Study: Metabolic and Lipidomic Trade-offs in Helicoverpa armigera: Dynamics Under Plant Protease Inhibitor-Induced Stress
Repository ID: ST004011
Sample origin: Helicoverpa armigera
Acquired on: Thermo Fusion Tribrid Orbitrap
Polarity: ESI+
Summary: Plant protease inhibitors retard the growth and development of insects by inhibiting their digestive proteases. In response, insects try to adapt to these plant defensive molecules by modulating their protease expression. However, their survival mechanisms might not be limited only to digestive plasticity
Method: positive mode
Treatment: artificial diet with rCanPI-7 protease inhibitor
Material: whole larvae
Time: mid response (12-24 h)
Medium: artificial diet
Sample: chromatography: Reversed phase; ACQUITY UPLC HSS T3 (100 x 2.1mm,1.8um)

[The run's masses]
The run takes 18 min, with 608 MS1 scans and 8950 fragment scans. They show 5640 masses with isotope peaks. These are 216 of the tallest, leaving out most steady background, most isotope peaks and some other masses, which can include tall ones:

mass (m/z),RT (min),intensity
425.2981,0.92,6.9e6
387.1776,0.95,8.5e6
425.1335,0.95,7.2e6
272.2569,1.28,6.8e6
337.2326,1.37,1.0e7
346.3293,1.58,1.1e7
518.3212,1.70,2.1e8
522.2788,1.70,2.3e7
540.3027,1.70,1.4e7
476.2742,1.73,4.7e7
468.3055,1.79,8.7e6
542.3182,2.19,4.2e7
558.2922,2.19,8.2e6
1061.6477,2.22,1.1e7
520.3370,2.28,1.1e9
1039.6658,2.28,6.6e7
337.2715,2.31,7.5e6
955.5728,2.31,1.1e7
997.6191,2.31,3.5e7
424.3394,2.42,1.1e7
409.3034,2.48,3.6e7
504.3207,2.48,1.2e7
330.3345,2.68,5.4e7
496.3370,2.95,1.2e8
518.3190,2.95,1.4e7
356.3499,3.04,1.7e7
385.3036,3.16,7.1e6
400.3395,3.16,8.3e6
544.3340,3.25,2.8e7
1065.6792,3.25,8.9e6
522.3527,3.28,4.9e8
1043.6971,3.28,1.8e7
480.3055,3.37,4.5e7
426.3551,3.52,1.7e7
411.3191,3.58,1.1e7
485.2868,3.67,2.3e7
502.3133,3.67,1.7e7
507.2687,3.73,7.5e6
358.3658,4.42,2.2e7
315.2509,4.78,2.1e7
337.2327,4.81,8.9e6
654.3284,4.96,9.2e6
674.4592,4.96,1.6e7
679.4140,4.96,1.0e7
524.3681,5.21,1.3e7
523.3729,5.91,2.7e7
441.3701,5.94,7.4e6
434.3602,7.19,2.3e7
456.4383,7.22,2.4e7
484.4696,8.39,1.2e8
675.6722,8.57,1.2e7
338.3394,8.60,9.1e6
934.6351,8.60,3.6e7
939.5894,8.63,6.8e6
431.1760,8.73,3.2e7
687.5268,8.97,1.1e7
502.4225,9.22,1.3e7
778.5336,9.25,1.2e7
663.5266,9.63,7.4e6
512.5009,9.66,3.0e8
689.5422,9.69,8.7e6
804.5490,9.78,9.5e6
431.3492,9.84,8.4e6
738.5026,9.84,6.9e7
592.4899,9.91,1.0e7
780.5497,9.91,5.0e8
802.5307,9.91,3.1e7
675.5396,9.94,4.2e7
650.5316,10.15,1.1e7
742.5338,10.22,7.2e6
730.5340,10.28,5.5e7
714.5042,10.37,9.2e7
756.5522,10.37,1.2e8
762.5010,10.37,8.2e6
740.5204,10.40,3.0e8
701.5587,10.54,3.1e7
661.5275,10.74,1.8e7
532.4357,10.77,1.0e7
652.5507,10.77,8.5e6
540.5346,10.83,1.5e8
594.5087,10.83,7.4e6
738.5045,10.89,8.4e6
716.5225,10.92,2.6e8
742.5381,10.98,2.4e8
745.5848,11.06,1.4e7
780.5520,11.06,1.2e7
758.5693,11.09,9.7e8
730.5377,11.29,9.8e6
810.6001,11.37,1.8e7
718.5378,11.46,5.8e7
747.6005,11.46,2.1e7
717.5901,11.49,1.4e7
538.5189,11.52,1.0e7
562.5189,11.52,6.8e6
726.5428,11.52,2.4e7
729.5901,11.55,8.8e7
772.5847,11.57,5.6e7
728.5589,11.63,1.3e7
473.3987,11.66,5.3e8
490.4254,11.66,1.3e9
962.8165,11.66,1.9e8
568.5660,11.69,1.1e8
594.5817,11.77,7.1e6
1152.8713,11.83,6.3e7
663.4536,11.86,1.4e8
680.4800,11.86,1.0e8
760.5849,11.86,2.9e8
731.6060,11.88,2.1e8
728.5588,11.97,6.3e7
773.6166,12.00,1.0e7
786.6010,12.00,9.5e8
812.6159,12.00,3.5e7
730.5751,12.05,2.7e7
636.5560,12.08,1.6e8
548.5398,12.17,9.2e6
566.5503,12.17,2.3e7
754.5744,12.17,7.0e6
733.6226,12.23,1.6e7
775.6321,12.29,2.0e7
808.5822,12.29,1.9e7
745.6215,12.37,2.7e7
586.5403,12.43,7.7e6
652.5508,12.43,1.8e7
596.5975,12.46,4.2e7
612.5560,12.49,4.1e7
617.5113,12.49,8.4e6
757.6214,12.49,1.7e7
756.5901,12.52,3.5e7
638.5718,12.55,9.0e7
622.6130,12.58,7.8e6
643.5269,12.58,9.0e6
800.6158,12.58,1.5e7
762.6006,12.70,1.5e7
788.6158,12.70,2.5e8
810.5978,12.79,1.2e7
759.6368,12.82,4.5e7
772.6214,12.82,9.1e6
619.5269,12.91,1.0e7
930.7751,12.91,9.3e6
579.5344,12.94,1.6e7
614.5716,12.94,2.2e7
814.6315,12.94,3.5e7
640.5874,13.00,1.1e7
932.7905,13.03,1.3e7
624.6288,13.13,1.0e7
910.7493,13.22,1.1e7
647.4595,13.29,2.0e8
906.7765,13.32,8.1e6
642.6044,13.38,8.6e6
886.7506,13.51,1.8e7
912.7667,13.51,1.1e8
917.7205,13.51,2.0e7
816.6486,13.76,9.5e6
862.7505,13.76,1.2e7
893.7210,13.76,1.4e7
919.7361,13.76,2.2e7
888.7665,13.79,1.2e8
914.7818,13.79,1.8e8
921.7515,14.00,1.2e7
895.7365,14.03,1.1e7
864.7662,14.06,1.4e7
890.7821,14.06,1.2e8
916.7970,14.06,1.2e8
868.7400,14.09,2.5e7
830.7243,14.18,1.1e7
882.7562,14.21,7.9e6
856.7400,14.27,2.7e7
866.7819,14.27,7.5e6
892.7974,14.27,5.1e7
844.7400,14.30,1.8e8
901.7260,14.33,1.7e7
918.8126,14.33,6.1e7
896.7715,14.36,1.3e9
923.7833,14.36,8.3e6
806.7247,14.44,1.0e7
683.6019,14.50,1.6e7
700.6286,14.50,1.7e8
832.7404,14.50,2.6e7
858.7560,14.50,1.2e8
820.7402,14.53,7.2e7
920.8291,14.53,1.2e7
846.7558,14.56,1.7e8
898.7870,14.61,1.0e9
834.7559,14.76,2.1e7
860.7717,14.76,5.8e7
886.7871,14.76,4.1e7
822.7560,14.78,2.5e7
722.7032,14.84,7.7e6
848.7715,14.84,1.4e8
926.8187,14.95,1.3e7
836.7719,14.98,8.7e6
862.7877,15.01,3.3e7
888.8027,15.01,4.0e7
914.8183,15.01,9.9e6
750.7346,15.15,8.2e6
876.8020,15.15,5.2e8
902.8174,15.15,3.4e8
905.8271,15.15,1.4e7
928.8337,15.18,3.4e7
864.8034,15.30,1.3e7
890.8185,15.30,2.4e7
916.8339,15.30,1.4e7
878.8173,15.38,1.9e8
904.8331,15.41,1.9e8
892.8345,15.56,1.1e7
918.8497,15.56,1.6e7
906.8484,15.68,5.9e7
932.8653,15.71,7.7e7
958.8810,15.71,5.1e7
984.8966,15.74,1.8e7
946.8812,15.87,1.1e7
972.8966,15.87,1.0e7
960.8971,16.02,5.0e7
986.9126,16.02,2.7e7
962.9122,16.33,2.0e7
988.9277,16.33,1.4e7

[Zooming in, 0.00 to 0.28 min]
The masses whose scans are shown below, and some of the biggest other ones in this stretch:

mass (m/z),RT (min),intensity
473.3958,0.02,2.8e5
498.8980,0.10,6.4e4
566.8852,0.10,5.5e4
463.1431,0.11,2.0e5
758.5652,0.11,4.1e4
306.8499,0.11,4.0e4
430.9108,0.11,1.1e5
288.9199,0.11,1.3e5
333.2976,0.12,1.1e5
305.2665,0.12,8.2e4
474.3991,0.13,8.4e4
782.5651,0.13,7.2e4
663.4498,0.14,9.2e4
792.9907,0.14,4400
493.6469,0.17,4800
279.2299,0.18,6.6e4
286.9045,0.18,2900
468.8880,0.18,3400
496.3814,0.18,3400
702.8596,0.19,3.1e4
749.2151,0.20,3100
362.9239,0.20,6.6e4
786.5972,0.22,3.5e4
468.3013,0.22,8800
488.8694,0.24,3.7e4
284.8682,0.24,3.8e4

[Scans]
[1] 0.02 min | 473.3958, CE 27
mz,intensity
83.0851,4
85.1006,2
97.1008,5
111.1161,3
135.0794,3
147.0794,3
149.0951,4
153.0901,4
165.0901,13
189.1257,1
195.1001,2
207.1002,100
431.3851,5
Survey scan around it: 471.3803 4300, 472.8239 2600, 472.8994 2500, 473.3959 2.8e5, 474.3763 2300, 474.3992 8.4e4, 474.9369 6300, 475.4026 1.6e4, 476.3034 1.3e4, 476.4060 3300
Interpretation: [M+H]+ of C31H52O3; probably alpha-TOCHOPHERYL ACETATE, CC(=O)Oc1c(C)c(C)c2c(c1C)CCC(C)(CCCC(C)CCCC(C)CCCC(C)C)O2 or a near isomer. Likely class: Prenol lipids.
Peaks: 431.3851 C29H51O2+ (C2H2O lost); 207.1002 C12H15O3+; 165.0901 C10H13O2+; 153.0901 C9H13O2+; 97.1008 C7H13+

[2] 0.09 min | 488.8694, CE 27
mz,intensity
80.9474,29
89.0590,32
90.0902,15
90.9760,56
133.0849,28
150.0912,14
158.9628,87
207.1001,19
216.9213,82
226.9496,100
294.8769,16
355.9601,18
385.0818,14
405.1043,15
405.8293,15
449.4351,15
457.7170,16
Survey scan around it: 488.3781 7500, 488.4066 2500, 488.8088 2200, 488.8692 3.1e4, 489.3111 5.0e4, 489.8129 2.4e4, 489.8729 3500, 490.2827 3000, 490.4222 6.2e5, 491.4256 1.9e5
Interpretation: Reads as inorganic or metal-containing ion. The spectrum may be mixed.

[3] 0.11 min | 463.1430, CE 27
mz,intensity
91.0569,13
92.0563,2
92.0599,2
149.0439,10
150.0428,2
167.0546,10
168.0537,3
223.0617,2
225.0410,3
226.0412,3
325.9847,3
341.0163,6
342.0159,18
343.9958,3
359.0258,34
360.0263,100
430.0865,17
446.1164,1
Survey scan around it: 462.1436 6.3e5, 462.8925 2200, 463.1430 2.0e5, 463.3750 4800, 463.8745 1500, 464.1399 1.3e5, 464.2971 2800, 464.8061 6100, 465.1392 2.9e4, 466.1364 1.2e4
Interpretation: Reads as siloxane background ion. A better scan would help confirm this.

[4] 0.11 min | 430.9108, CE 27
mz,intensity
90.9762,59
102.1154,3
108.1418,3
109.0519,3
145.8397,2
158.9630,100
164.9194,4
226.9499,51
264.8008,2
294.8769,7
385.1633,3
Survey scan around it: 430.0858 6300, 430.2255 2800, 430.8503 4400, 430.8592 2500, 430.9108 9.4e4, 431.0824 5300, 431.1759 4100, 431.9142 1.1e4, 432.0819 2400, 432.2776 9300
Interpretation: Reads as salt cluster ion.

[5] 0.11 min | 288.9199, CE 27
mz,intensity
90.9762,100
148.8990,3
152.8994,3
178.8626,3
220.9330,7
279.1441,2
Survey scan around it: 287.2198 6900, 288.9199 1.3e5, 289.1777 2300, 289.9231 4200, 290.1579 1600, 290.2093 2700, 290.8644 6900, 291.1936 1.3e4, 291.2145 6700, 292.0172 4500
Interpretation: Reads as inorganic or metal-containing ion. A better scan would help confirm this.

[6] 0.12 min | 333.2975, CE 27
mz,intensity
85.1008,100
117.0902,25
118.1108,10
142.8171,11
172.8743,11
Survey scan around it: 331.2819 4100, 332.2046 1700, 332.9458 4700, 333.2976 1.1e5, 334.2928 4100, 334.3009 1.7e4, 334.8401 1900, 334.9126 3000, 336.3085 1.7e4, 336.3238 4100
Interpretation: C19H41O4+; most likely C19H40O4 as [M+H]+. No structure assigned. A better scan would help confirm this.
Peaks: 117.0902 C6H13O2+; 85.1008 C6H13+

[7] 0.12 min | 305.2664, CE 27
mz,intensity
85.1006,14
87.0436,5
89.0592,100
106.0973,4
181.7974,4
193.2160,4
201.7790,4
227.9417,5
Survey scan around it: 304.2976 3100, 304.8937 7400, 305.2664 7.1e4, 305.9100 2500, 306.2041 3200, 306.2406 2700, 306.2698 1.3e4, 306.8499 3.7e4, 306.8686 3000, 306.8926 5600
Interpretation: C17H37O4+; most likely C17H36O4 as [M+H]+. No structure assigned. Likely class: Organooxygen compounds. A better scan would help confirm this.
Ranked candidates for C17H36O4 [M+H]+: 2-[2-(2-undecoxyethoxy)ethoxy]ethanol, CCCCCCCCCCCOCCOCCOCCO: 0.37; 2-[2-[2-(8-methyldecoxy)ethoxy]ethoxy]ethanol, CCC(C)CCCCCCCOCCOCCOCCO: 0.04; not listed: 0.59
Peaks: 87.0436 C4H7O2+; 85.1006 C6H13+

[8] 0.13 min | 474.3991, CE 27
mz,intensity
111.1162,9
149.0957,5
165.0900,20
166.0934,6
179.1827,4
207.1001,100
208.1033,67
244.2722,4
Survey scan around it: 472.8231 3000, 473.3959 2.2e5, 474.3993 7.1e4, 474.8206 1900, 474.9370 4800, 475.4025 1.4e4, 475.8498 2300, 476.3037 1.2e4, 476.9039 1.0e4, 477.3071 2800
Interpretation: Tentatively alpha-TOCHOPHERYL ACETATE, CC(=O)Oc1c(C)c(C)c2c(c1C)CCC(C)(CCCC(C)CCCC(C)CCCC(C)C)O2 or a related isomer (C31H52O3, [M+H]+). Likely class: Prenol lipids. What was isolated is the M+1 isotope of that ion.

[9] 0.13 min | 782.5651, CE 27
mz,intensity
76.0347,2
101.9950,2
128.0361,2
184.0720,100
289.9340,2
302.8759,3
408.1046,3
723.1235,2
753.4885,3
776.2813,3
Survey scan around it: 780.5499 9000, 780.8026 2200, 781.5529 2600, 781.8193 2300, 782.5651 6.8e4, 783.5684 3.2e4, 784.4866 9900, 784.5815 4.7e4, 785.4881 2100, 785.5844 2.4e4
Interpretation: C44H81NO8P+; most likely C44H80NO8P as [M+H]+. No structure assigned.
Peaks: 184.0720 C5H15NO4P+

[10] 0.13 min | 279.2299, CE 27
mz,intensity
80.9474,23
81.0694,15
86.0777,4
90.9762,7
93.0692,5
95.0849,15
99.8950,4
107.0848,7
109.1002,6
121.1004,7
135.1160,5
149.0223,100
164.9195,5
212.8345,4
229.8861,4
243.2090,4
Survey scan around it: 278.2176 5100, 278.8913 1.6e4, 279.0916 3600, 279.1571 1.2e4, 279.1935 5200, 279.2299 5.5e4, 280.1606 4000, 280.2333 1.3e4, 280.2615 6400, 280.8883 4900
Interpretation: Composition C18H31O2+; not identified further. Much of the strong signal is not assigned to this ion.

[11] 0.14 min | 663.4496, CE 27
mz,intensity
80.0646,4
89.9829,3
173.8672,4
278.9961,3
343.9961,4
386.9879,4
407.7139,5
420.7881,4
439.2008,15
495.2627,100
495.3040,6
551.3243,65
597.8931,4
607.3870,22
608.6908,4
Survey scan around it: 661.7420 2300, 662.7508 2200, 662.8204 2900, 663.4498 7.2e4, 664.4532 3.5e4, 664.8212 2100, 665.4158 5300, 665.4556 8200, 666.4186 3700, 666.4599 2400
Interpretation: [M+H]+ of C42H63O4P, probably Tris(2,4-di-tert-butylphenyl)phosphate, CC(C)(C)c1ccc(OP(=O)(Oc2ccc(C(C)(C)C)cc2C(C)(C)C)Oc2ccc(C(C)(C)C)cc2C(C)(C)C)c(C(C)(C)C)c1. A better scan would help confirm this.
Ranked candidates for C42H63O4P [M+H]+: Tris(2,4-di-tert-butylphenyl)phosphate, CC(C)(C)c1ccc(OP(=O)(Oc2ccc(C(C)(C)C)cc2C(C)(C)C)Oc2ccc(C(C)(C)C)cc2C(C)(C)C)c(C(C)(C)C)c1: 0.74; tris(3,5-ditert-butylphenyl) phosphate, CC(C)(C)c1cc(OP(=O)(Oc2cc(C(C)(C)C)cc(C(C)(C)C)c2)Oc2cc(C(C)(C)C)cc(C(C)(C)C)c2)cc(C(C)(C)C)c1: 0.04; not listed: 0.22
Peaks: 607.3870 C38H56O4P+ (C4H8 lost); 551.3243 C34H48O4P+ (C8H16 lost); 495.3040 C31H44O3P+ (C11H20O lost); 495.2627 C30H40O4P+ (C12H24 lost); 439.2008 C26H32O4P+

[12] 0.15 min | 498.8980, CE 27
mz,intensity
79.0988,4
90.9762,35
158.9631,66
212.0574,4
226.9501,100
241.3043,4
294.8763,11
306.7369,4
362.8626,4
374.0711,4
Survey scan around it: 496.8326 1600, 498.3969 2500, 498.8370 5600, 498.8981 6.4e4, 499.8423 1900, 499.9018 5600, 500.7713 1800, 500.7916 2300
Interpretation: Reads as salt cluster ion.

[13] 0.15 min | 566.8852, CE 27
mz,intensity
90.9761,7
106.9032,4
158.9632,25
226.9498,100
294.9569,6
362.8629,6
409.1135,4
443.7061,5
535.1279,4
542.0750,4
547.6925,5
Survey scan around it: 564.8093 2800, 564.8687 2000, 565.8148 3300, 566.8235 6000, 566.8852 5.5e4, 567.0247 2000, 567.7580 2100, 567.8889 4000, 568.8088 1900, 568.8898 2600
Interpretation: Reads as salt cluster ion.

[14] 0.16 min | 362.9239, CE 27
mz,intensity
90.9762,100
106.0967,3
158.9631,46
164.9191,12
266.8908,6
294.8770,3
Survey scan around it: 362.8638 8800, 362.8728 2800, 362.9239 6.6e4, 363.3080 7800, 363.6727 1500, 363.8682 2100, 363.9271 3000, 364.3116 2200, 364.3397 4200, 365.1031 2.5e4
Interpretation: Reads as salt cluster ion.

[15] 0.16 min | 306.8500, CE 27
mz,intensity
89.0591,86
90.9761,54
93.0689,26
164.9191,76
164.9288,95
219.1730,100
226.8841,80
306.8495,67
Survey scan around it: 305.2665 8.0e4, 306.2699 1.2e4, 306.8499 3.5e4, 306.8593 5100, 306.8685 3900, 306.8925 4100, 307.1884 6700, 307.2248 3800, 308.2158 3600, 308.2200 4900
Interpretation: Reads as inorganic or metal-containing ion. A better scan would help confirm this. The spectrum may be mixed.

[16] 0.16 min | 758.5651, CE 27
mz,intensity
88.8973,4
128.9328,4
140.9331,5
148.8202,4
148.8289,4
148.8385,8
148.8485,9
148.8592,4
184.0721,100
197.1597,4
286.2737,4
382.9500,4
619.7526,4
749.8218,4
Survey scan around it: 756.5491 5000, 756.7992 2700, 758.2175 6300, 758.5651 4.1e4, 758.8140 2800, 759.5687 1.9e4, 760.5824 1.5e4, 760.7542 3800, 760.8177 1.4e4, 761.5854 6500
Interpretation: C42H81NO8P+; most likely C42H80NO8P as [M+H]+. No structure assigned.
Peaks: 184.0721 C5H15NO4P+

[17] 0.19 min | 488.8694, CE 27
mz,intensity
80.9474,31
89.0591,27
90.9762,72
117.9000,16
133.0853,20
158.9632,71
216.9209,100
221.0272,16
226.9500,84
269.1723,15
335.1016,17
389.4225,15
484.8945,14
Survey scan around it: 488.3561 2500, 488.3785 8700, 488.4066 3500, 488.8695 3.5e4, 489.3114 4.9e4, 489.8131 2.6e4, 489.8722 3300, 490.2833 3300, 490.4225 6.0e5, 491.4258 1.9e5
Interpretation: Reads as inorganic or metal-containing ion. The spectrum may be mixed.

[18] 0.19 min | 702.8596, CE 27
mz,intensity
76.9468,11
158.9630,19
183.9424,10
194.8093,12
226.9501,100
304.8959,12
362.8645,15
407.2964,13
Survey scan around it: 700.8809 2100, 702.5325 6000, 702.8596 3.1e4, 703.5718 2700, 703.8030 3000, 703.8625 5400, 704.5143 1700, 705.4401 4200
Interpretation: Reads as salt cluster ion.

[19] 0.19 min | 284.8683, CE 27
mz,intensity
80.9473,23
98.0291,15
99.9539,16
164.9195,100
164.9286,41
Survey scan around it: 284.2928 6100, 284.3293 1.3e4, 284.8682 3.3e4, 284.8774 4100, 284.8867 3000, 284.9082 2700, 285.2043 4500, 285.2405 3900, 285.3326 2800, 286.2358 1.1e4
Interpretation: Reads as inorganic or metal-containing ion. A better scan would help confirm this. The spectrum may be mixed.

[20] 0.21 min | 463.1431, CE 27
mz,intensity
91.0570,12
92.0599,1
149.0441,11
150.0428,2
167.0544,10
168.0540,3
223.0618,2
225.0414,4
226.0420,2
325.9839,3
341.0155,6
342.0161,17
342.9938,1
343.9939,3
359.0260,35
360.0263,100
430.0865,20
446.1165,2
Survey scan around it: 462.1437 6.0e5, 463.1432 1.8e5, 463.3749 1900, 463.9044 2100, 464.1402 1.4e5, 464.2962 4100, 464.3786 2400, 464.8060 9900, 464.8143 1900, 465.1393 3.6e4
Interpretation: Reads as siloxane background ion. A better scan would help confirm this.

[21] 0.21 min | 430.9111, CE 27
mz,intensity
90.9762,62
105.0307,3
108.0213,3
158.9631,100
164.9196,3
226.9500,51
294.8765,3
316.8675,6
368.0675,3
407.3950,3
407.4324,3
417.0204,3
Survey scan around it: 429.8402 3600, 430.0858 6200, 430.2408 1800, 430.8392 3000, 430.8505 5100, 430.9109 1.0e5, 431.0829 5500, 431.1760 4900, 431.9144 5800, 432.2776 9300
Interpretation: Reads as salt cluster ion.

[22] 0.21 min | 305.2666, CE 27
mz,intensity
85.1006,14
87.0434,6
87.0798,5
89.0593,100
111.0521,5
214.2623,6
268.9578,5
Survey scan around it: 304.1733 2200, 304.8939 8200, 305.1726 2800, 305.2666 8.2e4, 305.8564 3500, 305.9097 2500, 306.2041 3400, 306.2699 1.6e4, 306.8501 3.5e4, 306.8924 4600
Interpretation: Tentatively 2-[2-(2-undecoxyethoxy)ethoxy]ethanol, CCCCCCCCCCCOCCOCCOCCO or a related isomer (C17H36O4, [M+H]+). A better scan would help confirm this.
Peaks: 87.0798 C5H11O+; 87.0434 C4H7O2+; 85.1006 C6H13+

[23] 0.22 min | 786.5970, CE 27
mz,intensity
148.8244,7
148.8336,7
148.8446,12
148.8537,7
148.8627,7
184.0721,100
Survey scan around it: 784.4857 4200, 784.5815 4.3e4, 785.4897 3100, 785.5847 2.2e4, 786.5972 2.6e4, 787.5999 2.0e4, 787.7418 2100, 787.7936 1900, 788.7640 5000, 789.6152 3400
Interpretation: Ion formula probably C44H85NO8P+.
Peaks: 184.0721 C5H15NO4P+

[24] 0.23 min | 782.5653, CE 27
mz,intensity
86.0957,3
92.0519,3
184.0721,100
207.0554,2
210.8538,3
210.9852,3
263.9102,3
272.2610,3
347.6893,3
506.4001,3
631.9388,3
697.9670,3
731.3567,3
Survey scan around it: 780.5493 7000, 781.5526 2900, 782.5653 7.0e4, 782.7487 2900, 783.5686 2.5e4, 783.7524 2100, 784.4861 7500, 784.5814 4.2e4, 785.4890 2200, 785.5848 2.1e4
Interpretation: C44H81NO8P+; most likely C44H80NO8P as [M+H]+. No structure assigned.
Peaks: 184.0721 C5H15NO4P+

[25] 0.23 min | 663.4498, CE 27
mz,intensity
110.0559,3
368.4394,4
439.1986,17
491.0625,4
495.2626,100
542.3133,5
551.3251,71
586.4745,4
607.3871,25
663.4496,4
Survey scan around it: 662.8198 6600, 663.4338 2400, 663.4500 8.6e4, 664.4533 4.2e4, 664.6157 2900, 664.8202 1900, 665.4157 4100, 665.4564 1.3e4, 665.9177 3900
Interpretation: [M+H]+ of C42H63O4P, probably Tris(2,4-di-tert-butylphenyl)phosphate, CC(C)(C)c1ccc(OP(=O)(Oc2ccc(C(C)(C)C)cc2C(C)(C)C)Oc2ccc(C(C)(C)C)cc2C(C)(C)C)c(C(C)(C)C)c1. A better scan would help confirm this.
Ranked candidates for C42H63O4P [M+H]+: Tris(2,4-di-tert-butylphenyl)phosphate, CC(C)(C)c1ccc(OP(=O)(Oc2ccc(C(C)(C)C)cc2C(C)(C)C)Oc2ccc(C(C)(C)C)cc2C(C)(C)C)c(C(C)(C)C)c1: 0.73; tris(3,5-ditert-butylphenyl) phosphate, CC(C)(C)c1cc(OP(=O)(Oc2cc(C(C)(C)C)cc(C(C)(C)C)c2)Oc2cc(C(C)(C)C)cc(C(C)(C)C)c2)cc(C(C)(C)C)c1: 0.04; not listed: 0.23
Peaks: 663.4496 C42H64O4P+ (precursor); 607.3871 C38H56O4P+ (C4H8 lost); 551.3251 C34H48O4P+ (C8H16 lost); 495.2626 C30H40O4P+ (C12H24 lost); 439.1986 C26H32O4P+

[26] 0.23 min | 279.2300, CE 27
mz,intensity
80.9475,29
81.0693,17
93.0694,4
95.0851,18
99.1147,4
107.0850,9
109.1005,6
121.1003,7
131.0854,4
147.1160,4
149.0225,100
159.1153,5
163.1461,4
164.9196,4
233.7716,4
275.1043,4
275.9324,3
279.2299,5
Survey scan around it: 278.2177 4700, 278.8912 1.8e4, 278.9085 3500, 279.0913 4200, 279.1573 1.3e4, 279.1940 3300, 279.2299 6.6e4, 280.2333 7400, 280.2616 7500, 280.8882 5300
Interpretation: Composition C18H31O2+; not identified further. Much of the strong signal is not assigned to this ion.

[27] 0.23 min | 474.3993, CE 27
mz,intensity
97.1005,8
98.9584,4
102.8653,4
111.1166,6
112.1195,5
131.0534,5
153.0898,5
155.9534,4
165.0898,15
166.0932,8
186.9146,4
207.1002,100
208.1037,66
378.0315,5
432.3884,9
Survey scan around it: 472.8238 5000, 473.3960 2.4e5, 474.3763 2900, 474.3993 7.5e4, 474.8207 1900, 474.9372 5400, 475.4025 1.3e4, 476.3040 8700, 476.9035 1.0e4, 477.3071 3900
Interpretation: Tentatively alpha-TOCHOPHERYL ACETATE, CC(=O)Oc1c(C)c(C)c2c(c1C)CCC(C)(CCCC(C)CCCC(C)CCCC(C)C)O2 or a related isomer (C31H52O3, [M+H]+). Likely class: Prenol lipids. What was isolated is the M+1 isotope of that ion.

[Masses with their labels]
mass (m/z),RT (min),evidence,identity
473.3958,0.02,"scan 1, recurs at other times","likely alpha-TOCHOPHERYL ACETATE or an isomer, C31H52O3 [M+H]+ (perhaps background, or a peak's tail)"
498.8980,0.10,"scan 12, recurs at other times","probably a salt cluster ion (perhaps background, or a peak's tail)"
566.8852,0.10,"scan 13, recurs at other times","probably a salt cluster ion (perhaps background, or a peak's tail)"
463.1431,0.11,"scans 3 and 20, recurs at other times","probably a siloxane background ion (perhaps background, or a peak's tail)"
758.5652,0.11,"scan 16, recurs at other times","probably C42H80NO8P [M+H]+ (perhaps background, or a peak's tail)"
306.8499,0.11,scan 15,probably an inorganic or metal-containing ion
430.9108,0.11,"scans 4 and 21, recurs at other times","probably a salt cluster ion (perhaps background, or a peak's tail)"
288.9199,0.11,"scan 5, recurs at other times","probably an inorganic or metal-containing ion (perhaps background, or a peak's tail)"
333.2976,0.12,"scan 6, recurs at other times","probably C19H40O4 [M+H]+ (perhaps background, or a peak's tail)"
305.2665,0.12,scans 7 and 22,"tentatively 2-[2-(2-undecoxyethoxy)ethoxy]ethanol or an isomer, C17H36O4 [M+H]+, usually a lab contaminant"
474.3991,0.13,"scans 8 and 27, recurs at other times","perhaps an isotope peak of C31H53O3+ (perhaps background, or a peak's tail)"
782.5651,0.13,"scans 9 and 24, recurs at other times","probably C44H80NO8P [M+H]+ (perhaps background, or a peak's tail)"
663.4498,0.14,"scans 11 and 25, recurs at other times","likely Tris(2,4-di-tert-butylphenyl)phosphate, C42H63O4P [M+H]+, usually a lab contaminant (perhaps background, or a peak's tail)"
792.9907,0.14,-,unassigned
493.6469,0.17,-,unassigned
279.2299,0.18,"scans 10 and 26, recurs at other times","probably C18H31O2+ (the spectrum may be mixed) (perhaps background, or a peak's tail)"
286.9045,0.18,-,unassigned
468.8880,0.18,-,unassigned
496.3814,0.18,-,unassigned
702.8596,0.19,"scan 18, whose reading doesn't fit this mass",unassigned
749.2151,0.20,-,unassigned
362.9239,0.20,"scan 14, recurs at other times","probably a salt cluster ion (perhaps background, or a peak's tail)"
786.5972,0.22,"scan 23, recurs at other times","tentatively C44H85NO8P+ (perhaps background, or a peak's tail)"
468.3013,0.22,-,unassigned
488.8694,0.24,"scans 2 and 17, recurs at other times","probably an inorganic or metal-containing ion (perhaps background, or a peak's tail)"
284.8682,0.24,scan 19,probably an inorganic or metal-containing ion